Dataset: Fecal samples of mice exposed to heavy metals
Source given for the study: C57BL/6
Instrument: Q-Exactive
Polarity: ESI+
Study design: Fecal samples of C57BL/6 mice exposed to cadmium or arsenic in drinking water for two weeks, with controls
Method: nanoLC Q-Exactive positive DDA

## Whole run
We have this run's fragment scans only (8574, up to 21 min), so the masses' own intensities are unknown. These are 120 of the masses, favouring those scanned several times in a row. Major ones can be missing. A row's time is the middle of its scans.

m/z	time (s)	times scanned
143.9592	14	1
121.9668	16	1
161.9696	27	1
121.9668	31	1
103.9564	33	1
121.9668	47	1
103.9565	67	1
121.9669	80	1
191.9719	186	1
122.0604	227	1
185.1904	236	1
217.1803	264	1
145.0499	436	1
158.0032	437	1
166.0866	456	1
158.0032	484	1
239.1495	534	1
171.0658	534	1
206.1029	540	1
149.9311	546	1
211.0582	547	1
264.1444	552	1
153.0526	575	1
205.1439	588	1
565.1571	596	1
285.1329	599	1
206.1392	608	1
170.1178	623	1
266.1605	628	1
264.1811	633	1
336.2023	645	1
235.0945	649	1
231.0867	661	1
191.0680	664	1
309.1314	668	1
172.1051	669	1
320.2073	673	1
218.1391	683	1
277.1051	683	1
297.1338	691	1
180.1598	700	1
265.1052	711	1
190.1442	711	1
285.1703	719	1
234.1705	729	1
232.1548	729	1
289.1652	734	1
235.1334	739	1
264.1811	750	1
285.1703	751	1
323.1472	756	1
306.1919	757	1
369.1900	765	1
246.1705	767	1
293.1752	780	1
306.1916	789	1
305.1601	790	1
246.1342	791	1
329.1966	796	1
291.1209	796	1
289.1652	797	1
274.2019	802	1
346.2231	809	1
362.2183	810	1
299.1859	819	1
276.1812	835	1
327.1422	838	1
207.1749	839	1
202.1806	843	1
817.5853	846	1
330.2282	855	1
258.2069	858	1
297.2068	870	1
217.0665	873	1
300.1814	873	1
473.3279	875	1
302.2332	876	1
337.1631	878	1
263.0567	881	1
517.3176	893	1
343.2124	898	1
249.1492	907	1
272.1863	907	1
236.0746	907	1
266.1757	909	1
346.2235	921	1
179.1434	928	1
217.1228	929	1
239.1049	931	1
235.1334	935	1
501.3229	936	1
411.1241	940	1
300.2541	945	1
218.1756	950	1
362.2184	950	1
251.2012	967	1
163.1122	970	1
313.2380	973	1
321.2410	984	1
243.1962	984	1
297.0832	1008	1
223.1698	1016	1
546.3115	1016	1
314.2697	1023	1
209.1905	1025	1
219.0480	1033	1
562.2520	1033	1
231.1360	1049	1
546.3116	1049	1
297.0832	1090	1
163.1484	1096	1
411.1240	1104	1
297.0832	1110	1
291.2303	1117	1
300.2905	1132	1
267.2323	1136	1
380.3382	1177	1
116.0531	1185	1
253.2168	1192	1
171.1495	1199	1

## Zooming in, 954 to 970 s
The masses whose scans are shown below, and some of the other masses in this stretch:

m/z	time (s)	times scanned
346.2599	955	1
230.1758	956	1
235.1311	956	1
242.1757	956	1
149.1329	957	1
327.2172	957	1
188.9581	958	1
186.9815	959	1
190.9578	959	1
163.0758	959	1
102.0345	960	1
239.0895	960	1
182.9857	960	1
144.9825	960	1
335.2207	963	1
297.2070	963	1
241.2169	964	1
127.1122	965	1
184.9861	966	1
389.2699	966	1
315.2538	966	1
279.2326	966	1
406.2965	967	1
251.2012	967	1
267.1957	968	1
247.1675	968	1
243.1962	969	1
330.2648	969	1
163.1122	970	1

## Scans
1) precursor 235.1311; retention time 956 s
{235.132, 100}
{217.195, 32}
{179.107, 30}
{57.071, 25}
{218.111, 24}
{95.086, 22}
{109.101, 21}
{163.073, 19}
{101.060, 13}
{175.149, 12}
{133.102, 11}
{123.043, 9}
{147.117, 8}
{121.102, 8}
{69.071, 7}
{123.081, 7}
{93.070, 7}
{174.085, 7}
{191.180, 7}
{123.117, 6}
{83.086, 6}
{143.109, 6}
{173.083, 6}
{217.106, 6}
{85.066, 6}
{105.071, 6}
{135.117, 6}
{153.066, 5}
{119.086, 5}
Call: Best ion formula, uncertain: C12H20NaO3+.
Peak formulas, by exact mass:
- 57.071 = C4H9+
- 69.071 = C5H9+
- 83.086 = C6H11+
- 85.066 = C5H9O+
- 93.070 = C7H9+
- 95.086 = C7H11+
- 101.060 = C5H9O2+
- 105.071 = C8H9+
- 109.101 = C8H13+
- 119.086 = C9H11+
- 121.102 = C9H13+
- 123.043 = C5H8NaO2+
- 123.081 = C8H11O+
- 123.117 = C9H15+
- 133.102 = C10H13+
- 163.073 = C8H12NaO2+ (C4H8O lost)
- 179.107 = C11H15O2+
- 235.132 = C12H20NaO3+ (precursor)

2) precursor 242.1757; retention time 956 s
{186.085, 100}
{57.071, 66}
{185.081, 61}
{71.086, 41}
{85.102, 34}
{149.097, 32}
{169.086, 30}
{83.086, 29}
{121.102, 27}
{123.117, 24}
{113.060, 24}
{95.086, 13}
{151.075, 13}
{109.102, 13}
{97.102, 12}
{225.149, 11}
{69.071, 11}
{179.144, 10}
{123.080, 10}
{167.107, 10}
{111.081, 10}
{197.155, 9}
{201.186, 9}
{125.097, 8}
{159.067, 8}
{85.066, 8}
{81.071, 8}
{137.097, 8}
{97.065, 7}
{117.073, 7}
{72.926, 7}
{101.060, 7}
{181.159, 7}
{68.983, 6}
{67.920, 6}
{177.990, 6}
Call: Likely formula C13H20O3 ([M+NH4]+, ion C13H24NO3+).
Peak formulas, by exact mass:
- 57.071 = C4H9+
- 69.071 = C5H9+
- 71.086 = C5H11+
- 81.071 = C6H9+
- 83.086 = C6H11+
- 85.066 = C5H9O+
- 85.102 = C6H13+
- 95.086 = C7H11+
- 97.065 = C6H9O+
- 97.102 = C7H13+
- 101.060 = C5H9O2+
- 109.102 = C8H13+
- 111.081 = C7H11O+
- 113.060 = C6H9O2+
- 121.102 = C9H13+
- 123.080 = C8H11O+
- 123.117 = C9H15+
- 125.097 = C8H13O+
- 137.097 = C9H13O+
- 149.097 = C10H13O+
- 167.107 = C10H15O2+ (C3H9NO lost)
- 169.086 = C9H13O3+ (C4H11N lost)
- 179.144 = C12H19O+ (CH5NO2 lost)
- 197.155 = C12H21O2+ (CH3NO lost)

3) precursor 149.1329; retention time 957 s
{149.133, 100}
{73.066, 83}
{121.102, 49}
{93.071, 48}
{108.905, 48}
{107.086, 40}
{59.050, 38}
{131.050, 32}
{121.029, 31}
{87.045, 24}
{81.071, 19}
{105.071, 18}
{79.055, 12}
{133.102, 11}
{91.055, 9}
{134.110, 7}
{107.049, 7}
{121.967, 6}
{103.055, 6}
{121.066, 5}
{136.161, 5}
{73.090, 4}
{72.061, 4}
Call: The ion is C11H17+.

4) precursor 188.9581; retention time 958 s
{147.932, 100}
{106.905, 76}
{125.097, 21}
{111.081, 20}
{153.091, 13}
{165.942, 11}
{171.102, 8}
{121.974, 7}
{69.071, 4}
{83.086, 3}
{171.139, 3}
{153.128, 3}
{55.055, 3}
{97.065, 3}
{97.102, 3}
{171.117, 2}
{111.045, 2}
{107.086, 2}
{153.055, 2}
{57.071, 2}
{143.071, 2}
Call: Reads as inorganic or metal-containing ion. A better scan would help confirm this.

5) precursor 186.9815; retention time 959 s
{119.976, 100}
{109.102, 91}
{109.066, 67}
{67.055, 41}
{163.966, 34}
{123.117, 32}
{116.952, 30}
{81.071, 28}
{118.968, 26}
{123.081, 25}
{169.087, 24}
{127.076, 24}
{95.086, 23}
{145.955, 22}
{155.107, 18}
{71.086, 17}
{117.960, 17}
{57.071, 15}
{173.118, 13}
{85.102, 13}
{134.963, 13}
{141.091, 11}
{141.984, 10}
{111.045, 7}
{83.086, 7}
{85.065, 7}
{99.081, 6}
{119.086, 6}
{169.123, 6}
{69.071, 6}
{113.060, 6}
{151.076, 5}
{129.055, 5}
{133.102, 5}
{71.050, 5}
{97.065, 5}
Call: No confident formula. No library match.

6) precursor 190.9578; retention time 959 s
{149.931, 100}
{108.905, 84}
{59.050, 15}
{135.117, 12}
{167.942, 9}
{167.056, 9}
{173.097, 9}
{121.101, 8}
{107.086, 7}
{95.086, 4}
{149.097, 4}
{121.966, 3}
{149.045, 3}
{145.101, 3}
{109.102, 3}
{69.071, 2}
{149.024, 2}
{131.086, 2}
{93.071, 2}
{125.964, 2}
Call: No confident formula. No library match.

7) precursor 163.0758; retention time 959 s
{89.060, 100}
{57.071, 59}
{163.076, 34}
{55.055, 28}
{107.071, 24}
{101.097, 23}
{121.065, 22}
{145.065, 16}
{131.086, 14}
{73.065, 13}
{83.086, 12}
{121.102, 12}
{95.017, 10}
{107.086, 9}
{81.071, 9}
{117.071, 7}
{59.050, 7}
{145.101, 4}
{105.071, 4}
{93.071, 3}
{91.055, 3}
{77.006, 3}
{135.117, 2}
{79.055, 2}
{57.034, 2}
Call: The ion is C10H11O2+.

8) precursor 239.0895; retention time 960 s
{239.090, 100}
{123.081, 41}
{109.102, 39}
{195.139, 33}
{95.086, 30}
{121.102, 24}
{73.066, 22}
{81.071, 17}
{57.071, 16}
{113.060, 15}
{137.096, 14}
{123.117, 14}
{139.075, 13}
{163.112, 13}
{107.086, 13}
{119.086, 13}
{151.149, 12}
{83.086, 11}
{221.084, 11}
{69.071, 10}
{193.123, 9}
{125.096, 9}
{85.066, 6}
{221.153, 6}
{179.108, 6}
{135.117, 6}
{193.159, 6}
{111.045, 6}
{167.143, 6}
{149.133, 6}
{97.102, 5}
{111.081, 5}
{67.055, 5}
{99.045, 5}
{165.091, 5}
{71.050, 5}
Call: Likely formula C10H16O5 ([M+Na]+, ion C10H16NaO5+).
Peak formulas, by exact mass:
- 57.071 = C4H9+
- 67.055 = C5H7+
- 69.071 = C5H9+
- 71.050 = C4H7O+
- 73.066 = C4H9O+
- 81.071 = C6H9+
- 83.086 = C6H11+
- 85.066 = C5H9O+
- 95.086 = C7H11+
- 97.102 = C7H13+
- 99.045 = C5H7O2+
- 107.086 = C8H11+
- 109.102 = C8H13+
- 111.045 = C6H7O2+
- 111.081 = C7H11O+
- 113.060 = C6H9O2+
- 119.086 = C9H11+
- 121.102 = C9H13+
- 123.081 = C8H11O+
- 125.096 = C8H13O+
- 137.096 = C9H13O+
- 139.075 = C8H11O2+
- 239.090 = C10H16NaO5+ (precursor)

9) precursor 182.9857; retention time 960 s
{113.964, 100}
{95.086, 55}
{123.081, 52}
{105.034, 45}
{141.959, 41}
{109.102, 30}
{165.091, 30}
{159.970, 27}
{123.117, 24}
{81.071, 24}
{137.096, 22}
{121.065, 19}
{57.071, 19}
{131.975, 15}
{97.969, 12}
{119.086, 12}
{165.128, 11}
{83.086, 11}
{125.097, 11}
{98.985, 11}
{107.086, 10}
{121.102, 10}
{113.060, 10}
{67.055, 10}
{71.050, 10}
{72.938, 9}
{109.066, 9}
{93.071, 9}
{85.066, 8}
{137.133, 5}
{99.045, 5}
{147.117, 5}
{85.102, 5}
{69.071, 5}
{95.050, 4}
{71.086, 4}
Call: No confident formula. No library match.

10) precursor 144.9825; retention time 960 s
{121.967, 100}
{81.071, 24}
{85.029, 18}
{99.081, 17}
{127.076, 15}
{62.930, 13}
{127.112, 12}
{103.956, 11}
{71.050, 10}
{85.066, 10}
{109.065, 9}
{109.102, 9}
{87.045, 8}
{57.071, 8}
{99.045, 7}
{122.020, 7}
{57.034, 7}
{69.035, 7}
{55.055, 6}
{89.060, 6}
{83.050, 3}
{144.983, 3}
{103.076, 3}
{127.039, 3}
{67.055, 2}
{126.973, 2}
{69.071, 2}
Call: No confident formula. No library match.

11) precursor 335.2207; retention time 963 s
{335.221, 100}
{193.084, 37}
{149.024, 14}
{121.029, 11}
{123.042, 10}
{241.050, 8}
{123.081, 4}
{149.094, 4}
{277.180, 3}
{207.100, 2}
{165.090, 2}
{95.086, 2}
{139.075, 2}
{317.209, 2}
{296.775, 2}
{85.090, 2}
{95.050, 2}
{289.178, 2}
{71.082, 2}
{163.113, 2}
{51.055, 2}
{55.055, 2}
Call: Likely formula C18H32O4 ([M+Na]+, ion C18H32NaO4+).
Peak formulas, by exact mass:
- 55.055 = C4H7+
- 95.050 = C6H7O+
- 95.086 = C7H11+
- 121.029 = C7H5O2+
- 123.042 = C5H8NaO2+
- 123.081 = C8H11O+
- 149.094 = C8H14NaO+
- 163.113 = C11H15O+
- 165.090 = C8H14NaO2+
- 193.084 = C9H14NaO3+
- 207.100 = C10H16NaO3+
- 317.209 = C18H30NaO3+ (H2O lost)
- 335.221 = C18H32NaO4+ (precursor)

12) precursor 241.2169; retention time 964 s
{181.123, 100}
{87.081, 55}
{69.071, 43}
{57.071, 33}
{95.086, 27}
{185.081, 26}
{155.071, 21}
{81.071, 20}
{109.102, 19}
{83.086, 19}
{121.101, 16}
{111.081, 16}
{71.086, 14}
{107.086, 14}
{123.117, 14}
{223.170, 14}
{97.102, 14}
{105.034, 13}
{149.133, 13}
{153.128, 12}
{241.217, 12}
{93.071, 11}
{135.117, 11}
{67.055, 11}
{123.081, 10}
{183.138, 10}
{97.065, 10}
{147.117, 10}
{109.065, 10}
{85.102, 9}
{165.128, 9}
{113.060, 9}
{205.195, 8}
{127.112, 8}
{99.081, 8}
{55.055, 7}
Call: Likely formula C15H28O2 ([M+H]+, ion C15H29O2+).
Peak formulas, by exact mass:
- 55.055 = C4H7+
- 57.071 = C4H9+
- 67.055 = C5H7+
- 69.071 = C5H9+
- 71.086 = C5H11+
- 81.071 = C6H9+
- 83.086 = C6H11+
- 85.102 = C6H13+
- 87.081 = C5H11O+
- 93.071 = C7H9+
- 95.086 = C7H11+
- 97.065 = C6H9O+
- 97.102 = C7H13+
- 99.081 = C6H11O+
- 107.086 = C8H11+
- 109.065 = C7H9O+
- 109.102 = C8H13+
- 111.081 = C7H11O+
- 113.060 = C6H9O2+
- 121.101 = C9H13+
- 123.081 = C8H11O+
- 123.117 = C9H15+
- 127.112 = C8H15O+
- 153.128 = C10H17O+ (C5H12O lost)
- 183.138 = C11H19O2+ (C4H10 lost)
- 205.195 = C15H25+ (2 H2O lost)
- 241.217 = C15H29O2+ (precursor)

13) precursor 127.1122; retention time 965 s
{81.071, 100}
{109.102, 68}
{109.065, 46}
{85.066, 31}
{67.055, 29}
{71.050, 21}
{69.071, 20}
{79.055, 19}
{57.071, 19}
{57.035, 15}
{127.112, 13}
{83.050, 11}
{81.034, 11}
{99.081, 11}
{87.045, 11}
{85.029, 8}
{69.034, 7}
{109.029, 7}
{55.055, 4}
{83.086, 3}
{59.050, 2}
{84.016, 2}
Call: Likely formula C8H14O ([M+H]+, ion C8H15O+).
Peak formulas, by exact mass:
- 55.055 = C4H7+ (C4H8O lost)
- 57.035 = C3H5O+ (C5H10 lost)
- 57.071 = C4H9+ (C4H6O lost)
- 67.055 = C5H7+ (C3H8O lost)
- 69.034 = C4H5O+ (C4H10 lost)
- 69.071 = C5H9+ (C3H6O lost)
- 71.050 = C4H7O+ (C4H8 lost)
- 79.055 = C6H7+
- 81.071 = C6H9+ (C2H6O lost)
- 83.050 = C5H7O+ (C3H8 lost)
- 85.066 = C5H9O+ (C3H6 lost)
- 99.081 = C6H11O+ (C2H4 lost)
- 109.102 = C8H13+ (H2O lost)
- 127.112 = C8H15O+ (precursor)

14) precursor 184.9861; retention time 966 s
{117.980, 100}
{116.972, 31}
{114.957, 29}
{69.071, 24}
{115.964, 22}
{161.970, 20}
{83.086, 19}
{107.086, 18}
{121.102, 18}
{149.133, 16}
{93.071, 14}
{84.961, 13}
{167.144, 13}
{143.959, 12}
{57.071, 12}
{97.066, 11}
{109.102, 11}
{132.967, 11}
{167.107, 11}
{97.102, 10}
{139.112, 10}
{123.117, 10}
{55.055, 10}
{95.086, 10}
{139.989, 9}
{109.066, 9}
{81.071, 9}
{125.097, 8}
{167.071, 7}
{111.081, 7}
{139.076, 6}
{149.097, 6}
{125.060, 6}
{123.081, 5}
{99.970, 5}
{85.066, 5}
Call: No confident formula. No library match.

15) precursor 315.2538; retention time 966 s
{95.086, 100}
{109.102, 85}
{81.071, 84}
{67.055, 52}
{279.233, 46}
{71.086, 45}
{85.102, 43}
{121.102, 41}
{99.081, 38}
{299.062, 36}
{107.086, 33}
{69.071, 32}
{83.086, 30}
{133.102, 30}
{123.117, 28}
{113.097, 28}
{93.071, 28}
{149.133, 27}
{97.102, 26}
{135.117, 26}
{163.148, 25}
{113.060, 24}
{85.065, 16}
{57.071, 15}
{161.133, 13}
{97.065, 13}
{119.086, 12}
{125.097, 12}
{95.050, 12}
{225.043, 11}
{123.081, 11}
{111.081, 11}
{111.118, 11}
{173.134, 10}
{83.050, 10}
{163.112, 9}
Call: A weak lead: FA 18:1;O2, C18H34O4, [M+H]+.
Peak formulas, by exact mass:
- 57.071 = C4H9+
- 67.055 = C5H7+
- 69.071 = C5H9+
- 71.086 = C5H11+
- 81.071 = C6H9+
- 83.050 = C5H7O+
- 83.086 = C6H11+
- 85.065 = C5H9O+
- 85.102 = C6H13+
- 93.071 = C7H9+
- 95.050 = C6H7O+
- 95.086 = C7H11+
- 97.065 = C6H9O+
- 97.102 = C7H13+
- 99.081 = C6H11O+
- 107.086 = C8H11+
- 109.102 = C8H13+
- 111.081 = C7H11O+
- 111.118 = C8H15+
- 113.060 = C6H9O2+
- 113.097 = C7H13O+
- 119.086 = C9H11+
- 121.102 = C9H13+
- 123.081 = C8H11O+
- 123.117 = C9H15+
- 125.097 = C8H13O+
- 133.102 = C10H13+
- 135.117 = C10H15+
- 149.133 = C11H17+
- 161.133 = C12H17+
- 163.112 = C11H15O+
- 163.148 = C12H19+
- 173.134 = C13H17+
- 279.233 = C18H31O2+ (2 H2O lost)

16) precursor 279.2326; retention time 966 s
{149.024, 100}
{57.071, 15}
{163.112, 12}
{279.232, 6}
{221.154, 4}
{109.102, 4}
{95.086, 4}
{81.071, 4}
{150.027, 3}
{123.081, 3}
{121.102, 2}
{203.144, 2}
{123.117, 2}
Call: Comes out with scan 15, and together they fit one molecule, C18H34O4, as [M+H]+ there and [M+H-2H2O]+ here. The ion is then C18H31O2+.

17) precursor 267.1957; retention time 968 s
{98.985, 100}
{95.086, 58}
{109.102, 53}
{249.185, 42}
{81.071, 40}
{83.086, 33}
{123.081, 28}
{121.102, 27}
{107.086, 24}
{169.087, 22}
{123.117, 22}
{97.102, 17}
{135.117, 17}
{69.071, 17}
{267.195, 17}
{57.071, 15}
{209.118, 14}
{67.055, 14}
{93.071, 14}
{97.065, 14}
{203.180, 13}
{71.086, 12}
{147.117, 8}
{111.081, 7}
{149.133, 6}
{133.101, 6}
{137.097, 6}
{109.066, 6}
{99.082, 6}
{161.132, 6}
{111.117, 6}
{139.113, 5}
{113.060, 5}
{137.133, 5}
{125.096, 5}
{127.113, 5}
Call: The ion is C16H27O3+.
Peak formulas, by exact mass:
- 57.071 = C4H9+
- 67.055 = C5H7+
- 69.071 = C5H9+
- 71.086 = C5H11+
- 81.071 = C6H9+
- 83.086 = C6H11+
- 93.071 = C7H9+
- 95.086 = C7H11+
- 97.065 = C6H9O+
- 97.102 = C7H13+
- 99.082 = C6H11O+
- 107.086 = C8H11+
- 109.066 = C7H9O+
- 109.102 = C8H13+
- 111.081 = C7H11O+
- 111.117 = C8H15+
- 113.060 = C6H9O2+
- 121.102 = C9H13+
- 123.081 = C8H11O+
- 123.117 = C9H15+
- 125.096 = C8H13O+
- 127.113 = C8H15O+
- 133.101 = C10H13+
- 135.117 = C10H15+
- 137.097 = C9H13O+
- 137.133 = C10H17+
- 139.113 = C9H15O+
- 147.117 = C11H15+
- 149.133 = C11H17+
- 169.087 = C9H13O3+ (C7H14 lost)
- 203.180 = C15H23+ (CH2O2 + H2O lost)
- 209.118 = C12H17O3+ (C4H10 lost)
- 249.185 = C16H25O2+ (H2O lost)
- 267.195 = C16H27O3+ (precursor)

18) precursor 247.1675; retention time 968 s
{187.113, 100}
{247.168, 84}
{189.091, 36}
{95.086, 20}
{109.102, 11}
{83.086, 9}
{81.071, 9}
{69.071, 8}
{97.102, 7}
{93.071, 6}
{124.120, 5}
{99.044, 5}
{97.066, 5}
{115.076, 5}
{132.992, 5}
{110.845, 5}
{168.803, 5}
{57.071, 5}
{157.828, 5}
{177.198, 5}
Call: The ion is C14H24NaO2+. Another ion of the same compound would help confirm this. Some main peaks are unassigned, so the spectrum may be mixed.

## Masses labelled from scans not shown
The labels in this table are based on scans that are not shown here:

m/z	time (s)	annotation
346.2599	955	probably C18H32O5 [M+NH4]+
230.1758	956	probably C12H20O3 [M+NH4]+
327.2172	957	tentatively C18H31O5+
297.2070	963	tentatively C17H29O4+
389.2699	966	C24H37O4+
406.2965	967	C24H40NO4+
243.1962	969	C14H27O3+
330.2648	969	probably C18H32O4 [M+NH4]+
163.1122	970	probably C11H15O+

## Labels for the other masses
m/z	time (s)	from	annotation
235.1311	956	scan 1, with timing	probably [M+Na]+ of the molecule that gives 230.1758 (C12H20O3)
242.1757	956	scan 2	probably C13H20O3 [M+NH4]+
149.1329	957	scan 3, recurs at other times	probably C11H17+ (perhaps background, or a peak's tail)
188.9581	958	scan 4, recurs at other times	probably an inorganic or metal-containing ion (perhaps background, or a peak's tail)
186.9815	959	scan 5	unassigned
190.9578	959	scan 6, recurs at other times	unassigned (perhaps background, or a peak's tail)
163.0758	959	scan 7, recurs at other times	probably C10H11O2+ (perhaps background, or a peak's tail)
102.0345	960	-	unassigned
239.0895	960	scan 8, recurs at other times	probably C10H16O5 [M+Na]+ (perhaps background, or a peak's tail)
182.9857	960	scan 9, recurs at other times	unassigned (perhaps background, or a peak's tail)
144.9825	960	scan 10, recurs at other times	unassigned (perhaps background, or a peak's tail)
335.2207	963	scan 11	probably C18H32O4 [M+Na]+
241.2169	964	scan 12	probably C15H28O2 [M+H]+
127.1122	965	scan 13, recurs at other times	probably C8H14O [M+H]+ (perhaps background, or a peak's tail)
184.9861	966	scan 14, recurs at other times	unassigned (perhaps background, or a peak's tail)
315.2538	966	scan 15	tentatively FA 18:1;O2, C18H34O4 [M+H]+
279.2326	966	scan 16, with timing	probably [M+H-2H2O]+ of the molecule that gives 315.2538 (tentatively FA 18:1;O2)
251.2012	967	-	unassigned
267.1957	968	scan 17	C16H27O3+
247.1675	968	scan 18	probably C14H24NaO2+ (the spectrum may be mixed)

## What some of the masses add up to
- At 956 s, 2 masses probably come from one molecule, C12H20O3: 230.1758 [M+NH4]+ and 235.1311 [M+Na]+.
- At 966 s, 2 masses probably come from one molecule, tentatively FA 18:1;O2 (C18H34O4): 315.2538 [M+H]+ and 279.2326 [M+H-2H2O]+.